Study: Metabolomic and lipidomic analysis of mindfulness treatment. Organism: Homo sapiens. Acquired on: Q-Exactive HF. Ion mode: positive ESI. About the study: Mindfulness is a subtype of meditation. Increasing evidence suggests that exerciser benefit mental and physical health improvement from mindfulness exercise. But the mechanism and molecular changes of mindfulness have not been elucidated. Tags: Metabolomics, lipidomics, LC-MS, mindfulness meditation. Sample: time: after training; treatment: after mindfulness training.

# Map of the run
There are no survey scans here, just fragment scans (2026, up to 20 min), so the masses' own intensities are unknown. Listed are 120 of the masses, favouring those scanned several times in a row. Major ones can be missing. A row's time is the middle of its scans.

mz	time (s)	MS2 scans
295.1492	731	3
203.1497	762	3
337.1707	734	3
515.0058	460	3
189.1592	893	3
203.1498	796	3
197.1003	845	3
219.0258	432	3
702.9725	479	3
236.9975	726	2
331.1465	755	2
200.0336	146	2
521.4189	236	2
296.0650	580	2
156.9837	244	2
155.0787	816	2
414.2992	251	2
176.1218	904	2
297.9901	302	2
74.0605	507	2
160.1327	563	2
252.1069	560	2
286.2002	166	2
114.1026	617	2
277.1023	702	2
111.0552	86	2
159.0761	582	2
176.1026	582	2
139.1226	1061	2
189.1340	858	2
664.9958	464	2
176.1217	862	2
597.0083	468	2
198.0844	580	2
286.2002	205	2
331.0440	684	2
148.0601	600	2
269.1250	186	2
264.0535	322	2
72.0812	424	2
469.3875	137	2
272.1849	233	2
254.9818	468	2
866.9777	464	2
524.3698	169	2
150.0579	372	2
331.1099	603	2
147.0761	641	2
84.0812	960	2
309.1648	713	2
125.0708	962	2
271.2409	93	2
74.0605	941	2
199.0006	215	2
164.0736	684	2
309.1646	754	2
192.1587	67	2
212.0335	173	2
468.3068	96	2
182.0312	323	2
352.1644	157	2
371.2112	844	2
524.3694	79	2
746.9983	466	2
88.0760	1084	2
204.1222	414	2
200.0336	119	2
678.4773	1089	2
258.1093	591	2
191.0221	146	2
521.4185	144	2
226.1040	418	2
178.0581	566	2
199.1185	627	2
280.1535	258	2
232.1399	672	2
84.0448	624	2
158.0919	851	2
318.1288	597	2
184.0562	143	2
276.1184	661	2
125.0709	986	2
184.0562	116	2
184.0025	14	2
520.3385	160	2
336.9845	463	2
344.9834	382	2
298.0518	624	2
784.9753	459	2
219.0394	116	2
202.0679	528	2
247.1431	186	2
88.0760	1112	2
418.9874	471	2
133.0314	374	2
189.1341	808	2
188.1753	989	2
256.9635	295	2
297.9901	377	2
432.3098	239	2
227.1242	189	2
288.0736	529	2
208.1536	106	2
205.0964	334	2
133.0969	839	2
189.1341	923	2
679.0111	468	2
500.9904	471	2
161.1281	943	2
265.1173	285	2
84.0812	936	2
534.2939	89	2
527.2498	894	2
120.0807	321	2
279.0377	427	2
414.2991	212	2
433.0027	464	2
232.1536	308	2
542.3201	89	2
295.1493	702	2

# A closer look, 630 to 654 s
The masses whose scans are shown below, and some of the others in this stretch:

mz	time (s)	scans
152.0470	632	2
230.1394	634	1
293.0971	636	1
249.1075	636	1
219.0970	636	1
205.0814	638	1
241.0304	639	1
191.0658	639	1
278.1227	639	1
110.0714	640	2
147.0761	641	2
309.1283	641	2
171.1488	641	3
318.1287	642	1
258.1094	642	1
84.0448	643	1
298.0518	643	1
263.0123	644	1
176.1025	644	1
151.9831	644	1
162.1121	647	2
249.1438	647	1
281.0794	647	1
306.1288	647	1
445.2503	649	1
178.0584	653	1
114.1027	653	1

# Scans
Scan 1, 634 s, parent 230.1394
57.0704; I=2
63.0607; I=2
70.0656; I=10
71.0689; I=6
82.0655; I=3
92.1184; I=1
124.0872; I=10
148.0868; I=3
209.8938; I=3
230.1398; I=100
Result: Ion formula probably C12H16N5+. A better scan would help confirm this.
Assigned peaks: m/z 57.0704 C4H9+; m/z 70.0656 C4H8N+; m/z 82.0655 C5H8N+; m/z 124.0872 C6H10N3+; m/z 148.0868 C8H10N3+ loss of C4H6N2; m/z 230.1398 C12H16N5+ (precursor)

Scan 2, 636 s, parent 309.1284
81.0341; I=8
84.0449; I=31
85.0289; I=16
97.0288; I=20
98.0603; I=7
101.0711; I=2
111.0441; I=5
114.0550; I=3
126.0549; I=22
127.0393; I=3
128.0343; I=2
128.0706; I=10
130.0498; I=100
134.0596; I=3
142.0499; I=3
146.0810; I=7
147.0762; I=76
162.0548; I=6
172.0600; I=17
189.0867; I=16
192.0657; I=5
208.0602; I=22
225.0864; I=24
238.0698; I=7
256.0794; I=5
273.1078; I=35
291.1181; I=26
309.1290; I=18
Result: C11H21N2O8+; most likely C11H20N2O8 as [M+H]+. No structure assigned. Likely class: Carboxylic acids and derivatives.
Ranked candidates for C11H20N2O8 [M+H]+: NC(=O)CCC(NCC1(O)OCC(O)C(O)C1O)C(=O)O (0.12); NC(=O)CCC(NCC(=O)C(O)C(O)C(O)CO)C(=O)O (0.10); NC(=O)CCC(NC(C=O)C(O)C(O)C(O)CO)C(=O)O (in silico) (0.09); NC(=O)CCC(NC1OC(CO)C(O)C(O)C1O)C(=O)O (0.05); something else (0.64)
Assigned peaks: m/z 81.0341 C5H5O+; m/z 84.0449 C4H6NO+; m/z 85.0289 C4H5O2+; m/z 97.0288 C5H5O2+; m/z 98.0603 C5H8NO+; m/z 111.0441 C6H7O2+; m/z 126.0549 C6H8NO2+; m/z 128.0706 C6H10NO2+; m/z 130.0498 C5H8NO3+; m/z 146.0810 C6H12NO3+; m/z 147.0762 C5H11N2O3+; m/z 162.0548 C9H8NO2+; m/z 172.0600 C7H10NO4+; m/z 189.0867 C7H13N2O4+; m/z 192.0657 C10H10NO3+; m/z 208.0602 C10H10NO4+; m/z 225.0864 C10H13N2O4+; m/z 273.1078 C11H17N2O6+ loss of 2 H2O; m/z 291.1181 C11H19N2O7+ loss of H2O; m/z 309.1290 C11H21N2O8+ (precursor)

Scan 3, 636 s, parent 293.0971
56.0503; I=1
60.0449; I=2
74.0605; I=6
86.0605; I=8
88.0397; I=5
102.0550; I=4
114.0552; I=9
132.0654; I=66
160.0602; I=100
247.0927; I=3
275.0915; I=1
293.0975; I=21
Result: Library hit: EDTA; C10H16N2O8; [M+H]+; O=C(O)CN(CCN(CC(=O)O)CC(=O)O)CC(=O)O. Regioisomers cannot be ruled out by MS2.
Assigned peaks: m/z 56.0503 C3H6N+; m/z 60.0449 C2H6NO+; m/z 74.0605 C3H8NO+; m/z 86.0605 C4H8NO+; m/z 88.0397 C3H6NO2+; m/z 102.0550 C4H8NO2+; m/z 114.0552 C5H8NO2+; m/z 132.0654 C5H10NO3+; m/z 160.0602 C6H10NO4+ (piece *CCN(CC(=O)O)CC(=O)O); m/z 247.0927 C9H15N2O6+ loss of CH2O2; m/z 293.0975 C10H17N2O8+ (precursor)

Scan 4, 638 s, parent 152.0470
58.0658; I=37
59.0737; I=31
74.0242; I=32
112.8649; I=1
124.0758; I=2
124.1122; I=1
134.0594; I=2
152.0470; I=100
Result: Fragments with one fitting formula: 74.0242 C2H4NO2+.

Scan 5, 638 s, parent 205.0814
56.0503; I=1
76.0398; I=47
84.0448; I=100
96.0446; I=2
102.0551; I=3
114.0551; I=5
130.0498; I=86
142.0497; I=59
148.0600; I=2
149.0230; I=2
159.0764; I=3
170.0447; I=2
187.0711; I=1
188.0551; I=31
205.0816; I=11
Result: [M+H]+, C7H12N2O5, NC(CCC(=O)NCC(=O)O)C(=O)O, Glutamylglycine [level 2] Stereochemistry is not determined.
Assigned peaks: m/z 56.0503 C3H6N+; m/z 76.0398 C2H6NO2+; m/z 84.0448 C4H6NO+; m/z 96.0446 C5H6NO+; m/z 102.0551 C4H8NO2+ (piece *CCC(N)C(=O)O); m/z 114.0551 C5H8NO2+ loss of C2H5NO3; m/z 130.0498 C5H8NO3+ loss of C2H5NO2; m/z 142.0497 C6H8NO3+ loss of CH5NO2; m/z 159.0764 C6H11N2O3+ loss of CH2O2; m/z 188.0551 C7H10NO5+ loss of NH3; m/z 205.0816 C7H13N2O5+ (precursor)

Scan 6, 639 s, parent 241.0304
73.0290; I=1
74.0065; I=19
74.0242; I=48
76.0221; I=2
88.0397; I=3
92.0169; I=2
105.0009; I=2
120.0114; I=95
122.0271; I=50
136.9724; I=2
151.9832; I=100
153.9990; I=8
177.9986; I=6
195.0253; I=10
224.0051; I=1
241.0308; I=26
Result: C6H12N2O4S2, seen as [M+H]+. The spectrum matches Cystine, NC(CSSCC(N)C(=O)O)C(=O)O (MSI level 2). Isomers are not excluded.
Assigned peaks: m/z 73.0290 C3H5O2+; m/z 74.0065 C2H4NS+; m/z 74.0242 C2H4NO2+; m/z 76.0221 C2H6NS+; m/z 88.0397 C3H6NO2+; m/z 92.0169 C2H6NOS+; m/z 105.0009 C3H5O2S+; m/z 120.0114 C3H6NO2S+; m/z 122.0271 C3H8NO2S+; m/z 136.9724 C3H5O2S2+; m/z 151.9832 C3H6NO2S2+ loss of C3H7NO2; m/z 153.9990 C3H8NO2S2+ loss of C3H5NO2; m/z 177.9986 C5H8NO2S2+ loss of CH5NO2; m/z 195.0253 C5H11N2O2S2+ loss of CH2O2; m/z 224.0051 C6H10NO4S2+ loss of NH3; m/z 241.0308 C6H13N2O4S2+ (precursor)

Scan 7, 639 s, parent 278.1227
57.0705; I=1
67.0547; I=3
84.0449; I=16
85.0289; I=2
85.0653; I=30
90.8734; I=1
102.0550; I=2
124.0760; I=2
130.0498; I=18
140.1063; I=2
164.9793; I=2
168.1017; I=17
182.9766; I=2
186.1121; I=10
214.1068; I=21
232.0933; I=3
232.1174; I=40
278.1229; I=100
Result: C11H20NO7+; most likely C11H19NO7 as [M+H]+. No structure assigned.
Assigned peaks: m/z 67.0547 C5H7+; m/z 84.0449 C4H6NO+; m/z 85.0289 C4H5O2+; m/z 85.0653 C5H9O+; m/z 102.0550 C4H8NO2+; m/z 130.0498 C5H8NO3+; m/z 140.1063 C8H14NO+; m/z 168.1017 C9H14NO2+; m/z 186.1121 C9H16NO3+ loss of C2H4O4; m/z 214.1068 C10H16NO4+ loss of CH2O2 + H2O; m/z 232.1174 C10H18NO5+ loss of CH2O2; m/z 278.1229 C11H20NO7+ (precursor)

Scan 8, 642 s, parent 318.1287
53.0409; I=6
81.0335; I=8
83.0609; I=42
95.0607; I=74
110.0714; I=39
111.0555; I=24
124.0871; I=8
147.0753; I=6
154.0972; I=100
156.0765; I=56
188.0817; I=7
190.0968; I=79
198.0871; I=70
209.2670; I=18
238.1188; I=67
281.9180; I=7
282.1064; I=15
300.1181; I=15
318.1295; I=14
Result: C12H20N3O7+; most likely C12H19N3O7 as [M+H]+. No structure assigned. Likely class: Carboxylic acids and derivatives.
Ranked candidates for C12H19N3O7 [M+H]+: O=CC(NC(Cc1cnc[nH]1)C(=O)O)C(O)C(O)C(O)CO (in silico) (0.14); O=C(O)C(Cc1cnc[nH]1)NC1OC(CO)C(O)C(O)C1O (0.04); something else (0.82)
Assigned peaks: m/z 81.0335 C5H5O+; m/z 83.0609 C4H7N2+; m/z 95.0607 C5H7N2+; m/z 110.0714 C5H8N3+; m/z 111.0555 C5H7N2O+; m/z 124.0871 C6H10N3+; m/z 154.0972 C7H12N3O+; m/z 156.0765 C6H10N3O2+; m/z 188.0817 C10H10N3O+; m/z 190.0968 C10H12N3O+; m/z 198.0871 C8H12N3O3+; m/z 238.1188 C11H16N3O3+ loss of CH4O4; m/z 318.1295 C12H20N3O7+ (precursor)

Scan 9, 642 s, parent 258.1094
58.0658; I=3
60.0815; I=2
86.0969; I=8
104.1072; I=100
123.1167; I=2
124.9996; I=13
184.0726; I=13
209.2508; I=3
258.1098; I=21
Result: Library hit: Glycero-3-phosphocholine; C8H20NO6P; [M+H]+; C[N+](C)(C)CCOP(=O)([O-])OCC(O)CO.
Assigned peaks: m/z 60.0815 C3H10N+; m/z 86.0969 C5H12N+; m/z 104.1072 C5H14NO+; m/z 124.9996 C2H6O4P+; m/z 184.0726 C5H15NO4P+ loss of C3H6O2; m/z 258.1098 C8H21NO6P+ (precursor)

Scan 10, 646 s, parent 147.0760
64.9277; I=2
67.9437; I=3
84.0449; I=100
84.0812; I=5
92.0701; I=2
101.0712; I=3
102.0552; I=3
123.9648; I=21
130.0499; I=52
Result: C5H10N2O3, seen as [M+H]+. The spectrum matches Glutamine, N=C(O)CCC(N)C(=O)O (MSI level 2).
Assigned peaks: m/z 84.0449 C4H6NO+ loss of CH5NO2; m/z 101.0712 C4H9N2O+ loss of CH2O2; m/z 102.0552 C4H8NO2+ loss of CH3NO; m/z 130.0499 C5H8NO3+ loss of NH3

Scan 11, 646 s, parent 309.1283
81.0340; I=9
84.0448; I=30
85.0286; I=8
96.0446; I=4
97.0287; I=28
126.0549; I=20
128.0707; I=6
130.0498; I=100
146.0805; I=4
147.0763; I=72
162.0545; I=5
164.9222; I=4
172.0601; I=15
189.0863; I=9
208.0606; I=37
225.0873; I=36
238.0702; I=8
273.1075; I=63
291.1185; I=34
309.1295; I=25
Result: C11H21N2O8+; most likely C11H20N2O8 as [M+H]+. No structure assigned. Likely class: Carboxylic acids and derivatives.
Ranked candidates for C11H20N2O8 [M+H]+: NC(=O)CCC(NC(C=O)C(O)C(O)C(O)CO)C(=O)O (in silico) (0.13); NC(=O)CCC(NC1(CO)OC(CO)C(O)C1O)C(=O)O (0.06); NC(=O)CCC(NC1OC(CO)C(O)C(O)C1O)C(=O)O (0.05); NC(=O)CCC(N)C(=O)OC(C=O)C(O)C(O)C(O)CO (0.04); something else (0.72)
Assigned peaks: m/z 81.0340 C5H5O+; m/z 84.0448 C4H6NO+; m/z 85.0286 C4H5O2+; m/z 97.0287 C5H5O2+; m/z 126.0549 C6H8NO2+; m/z 128.0707 C6H10NO2+; m/z 130.0498 C5H8NO3+; m/z 147.0763 C5H11N2O3+; m/z 162.0545 C9H8NO2+; m/z 172.0601 C7H10NO4+; m/z 189.0863 C7H13N2O4+; m/z 208.0606 C10H10NO4+; m/z 225.0873 C10H13N2O4+; m/z 238.0702 C11H12NO5+; m/z 273.1075 C11H17N2O6+ loss of 2 H2O; m/z 291.1185 C11H19N2O7+ loss of H2O; m/z 309.1295 C11H21N2O8+ (precursor)

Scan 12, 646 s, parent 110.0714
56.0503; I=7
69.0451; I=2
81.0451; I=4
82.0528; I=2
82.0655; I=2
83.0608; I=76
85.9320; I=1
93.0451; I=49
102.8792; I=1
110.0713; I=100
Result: C5H8N3+; most likely C5H7N3 as [M+H]+. No structure assigned.
Ranked candidates for C5H7N3 [M+H]+: 2-(1H-imidazol-5-yl)ethenamine, NC=Cc1cnc[nH]1 (0.07); 3,4-diaminopyridine, N=c1cc[nH]cc1N (0.04); something else (0.89)
Assigned peaks: m/z 56.0503 C3H6N+ loss of C2H2N2; m/z 81.0451 C4H5N2+ loss of CH3N; m/z 83.0608 C4H7N2+ loss of HCN; m/z 93.0451 C5H5N2+ loss of NH3; m/z 110.0713 C5H8N3+ (precursor)

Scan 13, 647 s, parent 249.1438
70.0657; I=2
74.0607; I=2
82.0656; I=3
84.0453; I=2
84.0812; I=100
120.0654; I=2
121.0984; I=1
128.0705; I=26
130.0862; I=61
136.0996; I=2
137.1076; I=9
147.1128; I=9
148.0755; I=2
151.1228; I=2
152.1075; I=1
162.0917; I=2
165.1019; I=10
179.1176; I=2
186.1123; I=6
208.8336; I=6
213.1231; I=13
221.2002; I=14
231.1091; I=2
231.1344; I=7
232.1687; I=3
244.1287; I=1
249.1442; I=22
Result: C10H21N2O5+; most likely C10H20N2O5 as [M+H]+. No structure assigned.
Ranked candidates for C10H20N2O5 [M+H]+: NC(CCCCNCC(=O)C(O)CO)C(=O)O (0.28); CC(O)C(NC(CCCCN)C(=O)O)C(=O)O (in silico) (0.04); something else (0.68)
Assigned peaks: m/z 84.0812 C5H10N+; m/z 128.0705 C6H10NO2+; m/z 130.0862 C6H12NO2+; m/z 137.1076 C8H13N2+; m/z 147.1128 C6H15N2O2+; m/z 165.1019 C9H13N2O+; m/z 186.1123 C9H16NO3+ loss of CH5NO2; m/z 213.1231 C10H17N2O3+ loss of 2 H2O; m/z 231.1344 C10H19N2O4+ loss of H2O; m/z 249.1442 C10H21N2O5+ (precursor)

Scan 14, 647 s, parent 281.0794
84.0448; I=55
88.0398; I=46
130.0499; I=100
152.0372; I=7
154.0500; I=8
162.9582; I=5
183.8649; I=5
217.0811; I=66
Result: The ion is C9H17N2O6S+. Likely class: Carboxylic acids and derivatives.
Assigned peaks: m/z 84.0448 C4H6NO+; m/z 88.0398 C3H6NO2+; m/z 130.0499 C5H8NO3+; m/z 152.0372 C4H10NO3S+; m/z 154.0500 C7H8NO3+; m/z 217.0811 C8H13N2O5+ loss of CH4OS

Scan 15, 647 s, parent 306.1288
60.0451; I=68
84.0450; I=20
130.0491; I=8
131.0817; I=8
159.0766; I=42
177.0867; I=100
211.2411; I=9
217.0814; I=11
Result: C11H20N3O7+; most likely C11H19N3O7 as [M+H]+. No structure assigned.
Ranked candidates for C11H19N3O7 [M+H]+: CC(NC(=O)C(CO)NC(=O)CCC(N)C(=O)O)C(=O)O (in silico) (0.18); something else (0.82)
Assigned peaks: m/z 60.0451 C2H6NO+; m/z 84.0450 C4H6NO+; m/z 130.0491 C5H8NO3+; m/z 131.0817 C5H11N2O2+; m/z 159.0766 C6H11N2O3+; m/z 177.0867 C6H13N2O4+; m/z 217.0814 C8H13N2O5+ loss of C3H7NO2

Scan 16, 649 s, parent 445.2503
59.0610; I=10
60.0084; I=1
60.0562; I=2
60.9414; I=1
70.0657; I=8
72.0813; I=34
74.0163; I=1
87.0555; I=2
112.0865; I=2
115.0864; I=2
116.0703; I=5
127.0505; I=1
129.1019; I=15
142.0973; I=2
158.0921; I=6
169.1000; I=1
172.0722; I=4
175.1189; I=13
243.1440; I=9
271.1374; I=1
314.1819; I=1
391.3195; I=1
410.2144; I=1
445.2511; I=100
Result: C17H33N8O6+; most likely C17H32N8O6 as [M+H]+. No structure assigned.
Assigned peaks: m/z 59.0610 C2H7N2+; m/z 70.0657 C4H8N+; m/z 72.0813 C4H10N+; m/z 87.0555 C3H7N2O+; m/z 112.0865 C5H10N3+; m/z 115.0864 C5H11N2O+; m/z 116.0703 C5H10NO2+; m/z 127.0505 C5H7N2O2+; m/z 129.1019 C6H13N2O+; m/z 142.0973 C6H12N3O+; m/z 158.0921 C6H12N3O2+; m/z 172.0722 C6H10N3O3+; m/z 175.1189 C6H15N4O2+; m/z 243.1440 C8H17N7O2+•; m/z 445.2511 C17H33N8O6+ (precursor)

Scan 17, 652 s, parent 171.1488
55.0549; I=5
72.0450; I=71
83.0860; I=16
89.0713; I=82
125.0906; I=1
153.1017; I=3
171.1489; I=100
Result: C9H19N2O+; most likely C9H18N2O as [M+H]+. No structure assigned.
Ranked candidates for C9H18N2O [M+H]+: 3-Cyclohexyl-1,1-dimethylurea, CN(C)C(=O)NC1CCCCC1 (0.28); something else (0.72)
Assigned peaks: m/z 55.0549 C4H7+; m/z 72.0450 C3H6NO+ loss of C6H13N; m/z 83.0860 C6H11+ loss of C3H8N2O; m/z 89.0713 C3H9N2O+ loss of C6H10; m/z 171.1489 C9H19N2O+ (precursor)

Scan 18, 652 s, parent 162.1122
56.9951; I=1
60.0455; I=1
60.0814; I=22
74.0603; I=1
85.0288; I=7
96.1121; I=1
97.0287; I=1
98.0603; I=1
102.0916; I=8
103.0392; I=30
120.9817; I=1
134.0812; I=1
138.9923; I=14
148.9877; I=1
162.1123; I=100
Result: The ion is C7H16NO3+.
Assigned peaks: m/z 60.0814 C3H10N+; m/z 85.0288 C4H5O2+; m/z 102.0916 C5H12NO+ loss of C2H4O2; m/z 103.0392 C4H7O3+ loss of C3H9N; m/z 134.0812 C5H12NO3+ loss of C2H4; m/z 162.1123 C7H16NO3+ (precursor)

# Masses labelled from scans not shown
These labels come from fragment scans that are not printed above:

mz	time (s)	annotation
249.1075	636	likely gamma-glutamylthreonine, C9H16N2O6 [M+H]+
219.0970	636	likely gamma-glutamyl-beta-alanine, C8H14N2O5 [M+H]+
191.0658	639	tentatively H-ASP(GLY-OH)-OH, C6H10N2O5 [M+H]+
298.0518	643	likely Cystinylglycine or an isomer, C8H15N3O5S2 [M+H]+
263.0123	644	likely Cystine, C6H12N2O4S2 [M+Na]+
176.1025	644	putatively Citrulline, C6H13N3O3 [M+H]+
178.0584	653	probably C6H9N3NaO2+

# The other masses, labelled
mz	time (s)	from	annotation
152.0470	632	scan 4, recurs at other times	not assigned (perhaps background, or a peak's tail)
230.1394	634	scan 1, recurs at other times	tentatively C12H16N5+ (perhaps background, or a peak's tail)
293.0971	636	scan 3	putatively EDTA, C10H16N2O8 [M+H]+, usually a lab contaminant
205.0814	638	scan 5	putatively Glutamylglycine, C7H12N2O5 [M+H]+
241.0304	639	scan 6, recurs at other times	putatively Cystine, C6H12N2O4S2 [M+H]+ (perhaps background, or a peak's tail)
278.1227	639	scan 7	probably C11H19NO7 [M+H]+
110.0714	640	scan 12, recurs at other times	probably C5H7N3 [M+H]+ (perhaps background, or a peak's tail)
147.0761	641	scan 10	putatively Glutamine, C5H10N2O3 [M+H]+
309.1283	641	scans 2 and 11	probably C11H20N2O8 [M+H]+
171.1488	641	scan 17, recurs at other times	probably C9H18N2O [M+H]+ (perhaps background, or a peak's tail)
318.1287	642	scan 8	probably C12H19N3O7 [M+H]+
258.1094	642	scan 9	putatively Glycero-3-phosphocholine, C8H20NO6P [M+H]+
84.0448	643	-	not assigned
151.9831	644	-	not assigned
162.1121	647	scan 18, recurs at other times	C7H16NO3+ (perhaps background, or a peak's tail)
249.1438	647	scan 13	probably C10H20N2O5 [M+H]+
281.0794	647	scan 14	C9H17N2O6S+
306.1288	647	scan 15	probably C11H19N3O7 [M+H]+
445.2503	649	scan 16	probably C17H32N8O6 [M+H]+
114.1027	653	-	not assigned